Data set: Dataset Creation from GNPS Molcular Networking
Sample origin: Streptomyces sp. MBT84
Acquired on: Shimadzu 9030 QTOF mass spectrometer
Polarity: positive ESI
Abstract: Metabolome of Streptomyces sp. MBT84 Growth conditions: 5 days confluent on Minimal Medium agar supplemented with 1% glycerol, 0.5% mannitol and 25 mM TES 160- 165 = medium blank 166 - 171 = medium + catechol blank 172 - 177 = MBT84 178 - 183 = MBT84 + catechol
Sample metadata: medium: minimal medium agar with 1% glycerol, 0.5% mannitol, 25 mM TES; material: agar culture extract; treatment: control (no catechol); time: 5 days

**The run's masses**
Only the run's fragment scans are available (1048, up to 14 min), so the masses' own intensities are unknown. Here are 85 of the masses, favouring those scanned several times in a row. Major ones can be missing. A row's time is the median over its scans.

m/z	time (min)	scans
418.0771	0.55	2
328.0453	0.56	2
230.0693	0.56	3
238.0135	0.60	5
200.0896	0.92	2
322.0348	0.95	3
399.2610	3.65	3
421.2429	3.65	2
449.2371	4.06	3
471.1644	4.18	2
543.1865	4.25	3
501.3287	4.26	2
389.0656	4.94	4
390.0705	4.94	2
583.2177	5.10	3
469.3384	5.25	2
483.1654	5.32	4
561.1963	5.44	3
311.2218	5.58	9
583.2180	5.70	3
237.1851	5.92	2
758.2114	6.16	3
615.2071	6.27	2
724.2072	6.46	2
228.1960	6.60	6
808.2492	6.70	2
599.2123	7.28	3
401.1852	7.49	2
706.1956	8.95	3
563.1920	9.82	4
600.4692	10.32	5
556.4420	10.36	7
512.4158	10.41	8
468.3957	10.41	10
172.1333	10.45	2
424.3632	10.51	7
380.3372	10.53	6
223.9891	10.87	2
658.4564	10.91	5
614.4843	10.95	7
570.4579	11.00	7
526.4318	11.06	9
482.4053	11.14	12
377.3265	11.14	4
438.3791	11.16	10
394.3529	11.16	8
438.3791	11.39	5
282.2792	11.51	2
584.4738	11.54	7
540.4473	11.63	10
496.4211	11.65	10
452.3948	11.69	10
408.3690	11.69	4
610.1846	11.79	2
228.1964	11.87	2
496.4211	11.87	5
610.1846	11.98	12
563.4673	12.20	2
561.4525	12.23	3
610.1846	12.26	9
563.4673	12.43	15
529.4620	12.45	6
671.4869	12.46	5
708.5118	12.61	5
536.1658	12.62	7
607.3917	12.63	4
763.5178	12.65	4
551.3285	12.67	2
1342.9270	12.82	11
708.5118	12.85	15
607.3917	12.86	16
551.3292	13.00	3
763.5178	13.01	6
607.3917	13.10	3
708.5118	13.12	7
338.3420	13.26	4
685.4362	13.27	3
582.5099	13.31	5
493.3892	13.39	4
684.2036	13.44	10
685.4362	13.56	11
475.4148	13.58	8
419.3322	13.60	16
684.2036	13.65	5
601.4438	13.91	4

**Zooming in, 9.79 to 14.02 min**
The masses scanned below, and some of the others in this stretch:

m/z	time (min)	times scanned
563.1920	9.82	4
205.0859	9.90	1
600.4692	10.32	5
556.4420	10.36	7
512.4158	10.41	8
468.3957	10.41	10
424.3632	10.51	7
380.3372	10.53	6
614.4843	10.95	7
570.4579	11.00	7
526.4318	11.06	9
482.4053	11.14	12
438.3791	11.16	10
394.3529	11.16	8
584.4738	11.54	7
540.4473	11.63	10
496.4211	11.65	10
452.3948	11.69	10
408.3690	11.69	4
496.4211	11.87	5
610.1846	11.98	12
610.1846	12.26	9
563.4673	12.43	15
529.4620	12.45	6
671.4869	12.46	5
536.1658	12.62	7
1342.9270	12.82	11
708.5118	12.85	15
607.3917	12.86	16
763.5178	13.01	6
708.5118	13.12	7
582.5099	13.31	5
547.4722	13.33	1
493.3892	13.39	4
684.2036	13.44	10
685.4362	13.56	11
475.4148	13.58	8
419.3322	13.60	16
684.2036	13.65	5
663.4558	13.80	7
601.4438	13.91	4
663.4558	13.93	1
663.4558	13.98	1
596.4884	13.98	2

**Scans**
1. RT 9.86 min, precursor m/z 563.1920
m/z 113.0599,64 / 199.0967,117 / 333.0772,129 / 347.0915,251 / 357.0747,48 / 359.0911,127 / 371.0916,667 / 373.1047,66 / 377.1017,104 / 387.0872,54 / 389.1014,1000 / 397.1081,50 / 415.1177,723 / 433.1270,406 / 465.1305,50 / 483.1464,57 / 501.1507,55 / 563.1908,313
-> The ion is C31H31O10+.
Peak formulas, by exact mass: 563.1908 C31H31O10+ (precursor); 433.1270 C25H21O7+; 415.1177 C25H19O6+; 397.1081 C25H17O5+; 389.1014 C23H17O6+; 387.0872 C23H15O6+; 377.1017 C22H17O6+; 371.0916 C23H15O5+; 359.0911 C22H15O5+; 357.0747 C22H13O5+; 347.0915 C21H15O5+; 199.0967 C10H15O4+; 113.0599 C6H9O2+

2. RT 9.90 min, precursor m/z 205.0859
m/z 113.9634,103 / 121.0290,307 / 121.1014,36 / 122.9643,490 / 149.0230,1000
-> The ion is C12H13O3+.
Peak formulas, by exact mass: 149.0230 C8H5O3+; 121.0290 C7H5O2+
Ranked candidates for C12H14O4 [M+H-H2O]+: Diethyl phthalate, CCOC(=O)c1ccccc1C(=O)OCC, p=0.26; Monobutyl phthalate, CCCCOC(=O)c1ccccc1C(=O)O, p=0.03; none of these, p=0.71

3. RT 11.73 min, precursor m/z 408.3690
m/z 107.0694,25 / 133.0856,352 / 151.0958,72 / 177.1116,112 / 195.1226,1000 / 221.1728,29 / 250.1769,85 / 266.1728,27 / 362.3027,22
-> Ion C22H50NO5+, likely [M+NH4]+ of C22H46O5; structure open. Likely class: Organooxygen compounds.
Peak formulas, by exact mass: 195.1226 C8H19O5+; 151.0958 C6H15O4+
Ranked candidates for C22H46O5 [M+NH4]+: 2-[2-[2-(2-tetradecoxyethoxy)ethoxy]ethoxy]ethanol, CCCCCCCCCCCCCCOCCOCCOCCOCCO, p=0.47; CCCCCCCCCCC(C)CCOCCOCCOCCOCCO (in silico), p=0.03; none of these, p=0.50

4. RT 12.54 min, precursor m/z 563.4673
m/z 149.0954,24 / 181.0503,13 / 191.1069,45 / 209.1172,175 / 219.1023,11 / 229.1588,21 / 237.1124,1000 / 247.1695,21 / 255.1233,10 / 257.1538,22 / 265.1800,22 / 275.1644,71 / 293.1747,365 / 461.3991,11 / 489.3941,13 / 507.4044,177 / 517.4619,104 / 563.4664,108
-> Ion formula probably C35H63O5+.
Peak formulas, by exact mass: 563.4664 C35H63O5+ (precursor); 517.4619 C34H61O3+; 507.4044 C31H55O5+; 293.1747 C17H25O4+; 275.1644 C17H23O3+; 237.1124 C13H17O4+; 209.1172 C12H17O3+; 191.1069 C12H15O2+

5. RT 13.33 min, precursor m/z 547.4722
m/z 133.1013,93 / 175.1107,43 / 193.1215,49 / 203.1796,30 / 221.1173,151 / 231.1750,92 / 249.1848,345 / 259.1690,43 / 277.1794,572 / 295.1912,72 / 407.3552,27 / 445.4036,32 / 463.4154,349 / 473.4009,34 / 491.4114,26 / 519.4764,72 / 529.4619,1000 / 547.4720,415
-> The ion is C35H63O4+.
Peak formulas, by exact mass: 547.4720 C35H63O4+ (precursor); 529.4619 C35H61O3+; 519.4764 C34H63O3+; 463.4154 C30H55O3+; 295.1912 C17H27O4+; 277.1794 C17H25O3+; 259.1690 C17H23O2+; 249.1848 C16H25O2+; 231.1750 C16H23O+; 221.1173 C13H17O3+; 193.1215 C12H17O2+; 175.1107 C12H15O+; 133.1013 C10H13+

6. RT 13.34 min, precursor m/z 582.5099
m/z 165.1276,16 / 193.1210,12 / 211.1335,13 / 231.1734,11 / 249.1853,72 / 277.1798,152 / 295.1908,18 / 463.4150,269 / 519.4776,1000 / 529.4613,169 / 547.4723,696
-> The ion is C35H68NO5+.
Peak formulas, by exact mass: 547.4723 C35H63O4+; 529.4613 C35H61O3+; 519.4776 C34H63O3+; 463.4150 C30H55O3+; 277.1798 C17H25O3+; 249.1853 C16H25O2+

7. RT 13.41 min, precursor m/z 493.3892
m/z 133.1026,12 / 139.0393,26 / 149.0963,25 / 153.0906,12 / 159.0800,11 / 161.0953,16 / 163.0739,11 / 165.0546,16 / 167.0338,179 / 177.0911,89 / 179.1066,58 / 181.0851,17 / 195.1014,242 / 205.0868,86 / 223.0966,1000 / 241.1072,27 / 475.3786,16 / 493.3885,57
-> Ion formula probably C30H53O5+.
Peak formulas, by exact mass: 493.3885 C30H53O5+ (precursor); 223.0966 C12H15O4+; 195.1014 C11H15O3+; 179.1066 C11H15O2+; 177.0911 C11H13O2+; 167.0338 C8H7O4+

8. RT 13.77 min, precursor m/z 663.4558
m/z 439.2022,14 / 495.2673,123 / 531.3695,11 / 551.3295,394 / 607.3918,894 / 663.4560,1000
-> Likely Tris(2,4-di-tert-butylphenyl)phosphate, CC(C)(C)c1ccc(OP(=O)(Oc2ccc(C(C)(C)C)cc2C(C)(C)C)Oc2ccc(C(C)(C)C)cc2C(C)(C)C)c(C(C)(C)C)c1 (C42H63O4P, [M+H]+). Likely class: Organic phosphoric acids and derivatives.
Peak formulas, by exact mass: 663.4560 C42H64O4P+ (precursor); 607.3918 C38H56O4P+; 551.3295 C34H48O4P+; 495.2673 C30H40O4P+
Ranked candidates for C42H63O4P [M+H]+: Tris(2,4-di-tert-butylphenyl)phosphate, CC(C)(C)c1ccc(OP(=O)(Oc2ccc(C(C)(C)C)cc2C(C)(C)C)Oc2ccc(C(C)(C)C)cc2C(C)(C)C)c(C(C)(C)C)c1, p=0.77; none of these, p=0.23

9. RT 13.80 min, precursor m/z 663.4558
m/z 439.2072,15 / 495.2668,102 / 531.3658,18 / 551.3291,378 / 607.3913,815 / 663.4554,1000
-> Likely Tris(2,4-di-tert-butylphenyl)phosphate, CC(C)(C)c1ccc(OP(=O)(Oc2ccc(C(C)(C)C)cc2C(C)(C)C)Oc2ccc(C(C)(C)C)cc2C(C)(C)C)c(C(C)(C)C)c1 (C42H63O4P, [M+H]+). Likely class: Organic phosphoric acids and derivatives.
Peak formulas, by exact mass: 663.4554 C42H64O4P+ (precursor); 607.3913 C38H56O4P+; 551.3291 C34H48O4P+; 495.2668 C30H40O4P+
Ranked candidates for C42H63O4P [M+H]+: Tris(2,4-di-tert-butylphenyl)phosphate, CC(C)(C)c1ccc(OP(=O)(Oc2ccc(C(C)(C)C)cc2C(C)(C)C)Oc2ccc(C(C)(C)C)cc2C(C)(C)C)c(C(C)(C)C)c1, p=0.77; none of these, p=0.23

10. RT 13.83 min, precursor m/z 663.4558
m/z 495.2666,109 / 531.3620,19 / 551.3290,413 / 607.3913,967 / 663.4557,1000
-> Likely Tris(2,4-di-tert-butylphenyl)phosphate, CC(C)(C)c1ccc(OP(=O)(Oc2ccc(C(C)(C)C)cc2C(C)(C)C)Oc2ccc(C(C)(C)C)cc2C(C)(C)C)c(C(C)(C)C)c1 (C42H63O4P, [M+H]+). Likely class: Organic phosphoric acids and derivatives.
Peak formulas, by exact mass: 663.4557 C42H64O4P+ (precursor); 607.3913 C38H56O4P+; 551.3290 C34H48O4P+; 495.2666 C30H40O4P+
Ranked candidates for C42H63O4P [M+H]+: Tris(2,4-di-tert-butylphenyl)phosphate, CC(C)(C)c1ccc(OP(=O)(Oc2ccc(C(C)(C)C)cc2C(C)(C)C)Oc2ccc(C(C)(C)C)cc2C(C)(C)C)c(C(C)(C)C)c1, p=0.77; none of these, p=0.23

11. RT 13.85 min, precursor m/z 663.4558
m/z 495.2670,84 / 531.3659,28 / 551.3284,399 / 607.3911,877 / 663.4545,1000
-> Likely Tris(2,4-di-tert-butylphenyl)phosphate, CC(C)(C)c1ccc(OP(=O)(Oc2ccc(C(C)(C)C)cc2C(C)(C)C)Oc2ccc(C(C)(C)C)cc2C(C)(C)C)c(C(C)(C)C)c1 (C42H63O4P, [M+H]+). Likely class: Organic phosphoric acids and derivatives.
Peak formulas, by exact mass: 663.4545 C42H64O4P+ (precursor); 607.3911 C38H56O4P+; 551.3284 C34H48O4P+; 495.2670 C30H40O4P+
Ranked candidates for C42H63O4P [M+H]+: Tris(2,4-di-tert-butylphenyl)phosphate, CC(C)(C)c1ccc(OP(=O)(Oc2ccc(C(C)(C)C)cc2C(C)(C)C)Oc2ccc(C(C)(C)C)cc2C(C)(C)C)c(C(C)(C)C)c1, p=0.77; none of these, p=0.23

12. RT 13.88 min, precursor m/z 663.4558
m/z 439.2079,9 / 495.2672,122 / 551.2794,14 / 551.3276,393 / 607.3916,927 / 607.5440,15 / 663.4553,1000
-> Likely Tris(2,4-di-tert-butylphenyl)phosphate, CC(C)(C)c1ccc(OP(=O)(Oc2ccc(C(C)(C)C)cc2C(C)(C)C)Oc2ccc(C(C)(C)C)cc2C(C)(C)C)c(C(C)(C)C)c1 (C42H63O4P, [M+H]+).
Peak formulas, by exact mass: 663.4553 C42H64O4P+ (precursor); 607.3916 C38H56O4P+; 551.3276 C34H48O4P+; 495.2672 C30H40O4P+
Ranked candidates for C42H63O4P [M+H]+: Tris(2,4-di-tert-butylphenyl)phosphate, CC(C)(C)c1ccc(OP(=O)(Oc2ccc(C(C)(C)C)cc2C(C)(C)C)Oc2ccc(C(C)(C)C)cc2C(C)(C)C)c(C(C)(C)C)c1, p=0.77; none of these, p=0.23

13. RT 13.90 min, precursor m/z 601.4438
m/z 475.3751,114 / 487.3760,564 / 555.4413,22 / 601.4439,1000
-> Ion formula probably C35H62NaO6+.
Peak formulas, by exact mass: 601.4439 C35H62NaO6+ (precursor); 475.3751 C28H52NaO4+

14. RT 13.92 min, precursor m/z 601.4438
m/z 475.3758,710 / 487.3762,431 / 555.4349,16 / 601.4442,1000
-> Ion formula probably C35H62NaO6+.

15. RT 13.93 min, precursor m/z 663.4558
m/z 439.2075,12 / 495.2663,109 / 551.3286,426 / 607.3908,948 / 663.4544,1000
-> Likely Tris(2,4-di-tert-butylphenyl)phosphate, CC(C)(C)c1ccc(OP(=O)(Oc2ccc(C(C)(C)C)cc2C(C)(C)C)Oc2ccc(C(C)(C)C)cc2C(C)(C)C)c(C(C)(C)C)c1 (C42H63O4P, [M+H]+). Likely class: Organic phosphoric acids and derivatives.
Peak formulas, by exact mass: 663.4544 C42H64O4P+ (precursor); 607.3908 C38H56O4P+; 551.3286 C34H48O4P+; 495.2663 C30H40O4P+
Ranked candidates for C42H63O4P [M+H]+: Tris(2,4-di-tert-butylphenyl)phosphate, CC(C)(C)c1ccc(OP(=O)(Oc2ccc(C(C)(C)C)cc2C(C)(C)C)Oc2ccc(C(C)(C)C)cc2C(C)(C)C)c(C(C)(C)C)c1, p=0.78; none of these, p=0.22

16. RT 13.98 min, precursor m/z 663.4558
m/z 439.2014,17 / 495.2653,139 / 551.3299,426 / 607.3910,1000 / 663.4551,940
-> Likely Tris(2,4-di-tert-butylphenyl)phosphate, CC(C)(C)c1ccc(OP(=O)(Oc2ccc(C(C)(C)C)cc2C(C)(C)C)Oc2ccc(C(C)(C)C)cc2C(C)(C)C)c(C(C)(C)C)c1 (C42H63O4P, [M+H]+). Likely class: Organic phosphoric acids and derivatives.
Peak formulas, by exact mass: 663.4551 C42H64O4P+ (precursor); 607.3910 C38H56O4P+; 551.3299 C34H48O4P+; 495.2653 C30H40O4P+
Ranked candidates for C42H63O4P [M+H]+: Tris(2,4-di-tert-butylphenyl)phosphate, CC(C)(C)c1ccc(OP(=O)(Oc2ccc(C(C)(C)C)cc2C(C)(C)C)Oc2ccc(C(C)(C)C)cc2C(C)(C)C)c(C(C)(C)C)c1, p=0.78; none of these, p=0.22

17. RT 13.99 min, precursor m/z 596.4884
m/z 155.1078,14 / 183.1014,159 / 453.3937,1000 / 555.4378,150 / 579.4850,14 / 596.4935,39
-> Tentative formulas, best first: C35H66NO6+, score 0.52. Under C35H66NO6+: peaks explained: 453.3937 C28H53O4+, 183.1014 C10H15O3+. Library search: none.

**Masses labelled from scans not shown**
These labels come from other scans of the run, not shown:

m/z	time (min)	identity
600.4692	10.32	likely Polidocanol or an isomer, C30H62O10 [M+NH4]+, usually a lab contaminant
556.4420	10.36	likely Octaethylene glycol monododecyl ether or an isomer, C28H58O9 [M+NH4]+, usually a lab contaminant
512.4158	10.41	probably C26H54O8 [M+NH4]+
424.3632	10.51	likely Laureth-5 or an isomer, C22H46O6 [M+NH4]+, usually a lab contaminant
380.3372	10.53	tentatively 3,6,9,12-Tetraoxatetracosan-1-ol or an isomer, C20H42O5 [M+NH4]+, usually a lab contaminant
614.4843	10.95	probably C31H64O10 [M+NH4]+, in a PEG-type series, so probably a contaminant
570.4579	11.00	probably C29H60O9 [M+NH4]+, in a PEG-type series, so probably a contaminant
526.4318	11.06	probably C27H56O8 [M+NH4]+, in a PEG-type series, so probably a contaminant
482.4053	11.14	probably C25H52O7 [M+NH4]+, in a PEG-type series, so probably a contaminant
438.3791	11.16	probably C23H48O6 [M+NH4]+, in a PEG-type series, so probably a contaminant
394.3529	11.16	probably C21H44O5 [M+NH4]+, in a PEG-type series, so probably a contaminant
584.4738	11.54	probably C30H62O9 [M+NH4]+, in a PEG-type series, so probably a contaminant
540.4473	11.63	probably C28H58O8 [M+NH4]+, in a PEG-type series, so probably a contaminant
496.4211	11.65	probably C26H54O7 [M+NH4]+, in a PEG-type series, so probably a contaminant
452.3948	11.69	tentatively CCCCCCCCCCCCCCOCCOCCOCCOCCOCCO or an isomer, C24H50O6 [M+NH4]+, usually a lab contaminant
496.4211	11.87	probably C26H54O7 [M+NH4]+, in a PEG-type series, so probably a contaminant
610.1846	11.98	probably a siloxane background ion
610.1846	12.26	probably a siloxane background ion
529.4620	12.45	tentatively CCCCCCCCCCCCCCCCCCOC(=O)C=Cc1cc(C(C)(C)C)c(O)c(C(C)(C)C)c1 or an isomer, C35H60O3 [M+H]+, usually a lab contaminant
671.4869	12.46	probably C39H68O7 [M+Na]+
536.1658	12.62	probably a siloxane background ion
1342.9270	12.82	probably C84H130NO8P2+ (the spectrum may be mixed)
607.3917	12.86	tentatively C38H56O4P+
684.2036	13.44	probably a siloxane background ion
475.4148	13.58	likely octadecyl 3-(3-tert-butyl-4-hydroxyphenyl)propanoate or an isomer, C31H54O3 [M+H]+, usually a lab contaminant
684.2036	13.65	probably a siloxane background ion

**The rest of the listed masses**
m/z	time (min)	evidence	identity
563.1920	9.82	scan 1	C31H31O10+
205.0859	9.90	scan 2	C12H13O3+
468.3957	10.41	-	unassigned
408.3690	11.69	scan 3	probably C22H46O5 [M+NH4]+, in a PEG-type series, so probably a contaminant
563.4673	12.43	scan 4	tentatively C35H63O5+
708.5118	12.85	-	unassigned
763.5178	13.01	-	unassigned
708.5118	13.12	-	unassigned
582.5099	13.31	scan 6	C35H68NO5+
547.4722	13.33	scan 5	C35H63O4+
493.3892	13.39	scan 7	tentatively C30H53O5+
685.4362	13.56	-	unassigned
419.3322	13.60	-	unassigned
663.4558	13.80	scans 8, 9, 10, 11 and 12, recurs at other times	likely Tris(2,4-di-tert-butylphenyl)phosphate, C42H63O4P [M+H]+, usually a lab contaminant (perhaps background, or a peak's tail)
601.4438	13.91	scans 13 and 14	tentatively C35H62NaO6+
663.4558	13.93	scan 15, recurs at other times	likely Tris(2,4-di-tert-butylphenyl)phosphate, C42H63O4P [M+H]+, usually a lab contaminant (perhaps background, or a peak's tail)
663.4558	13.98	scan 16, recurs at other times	likely Tris(2,4-di-tert-butylphenyl)phosphate, C42H63O4P [M+H]+, usually a lab contaminant (perhaps background, or a peak's tail)
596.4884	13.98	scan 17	unassigned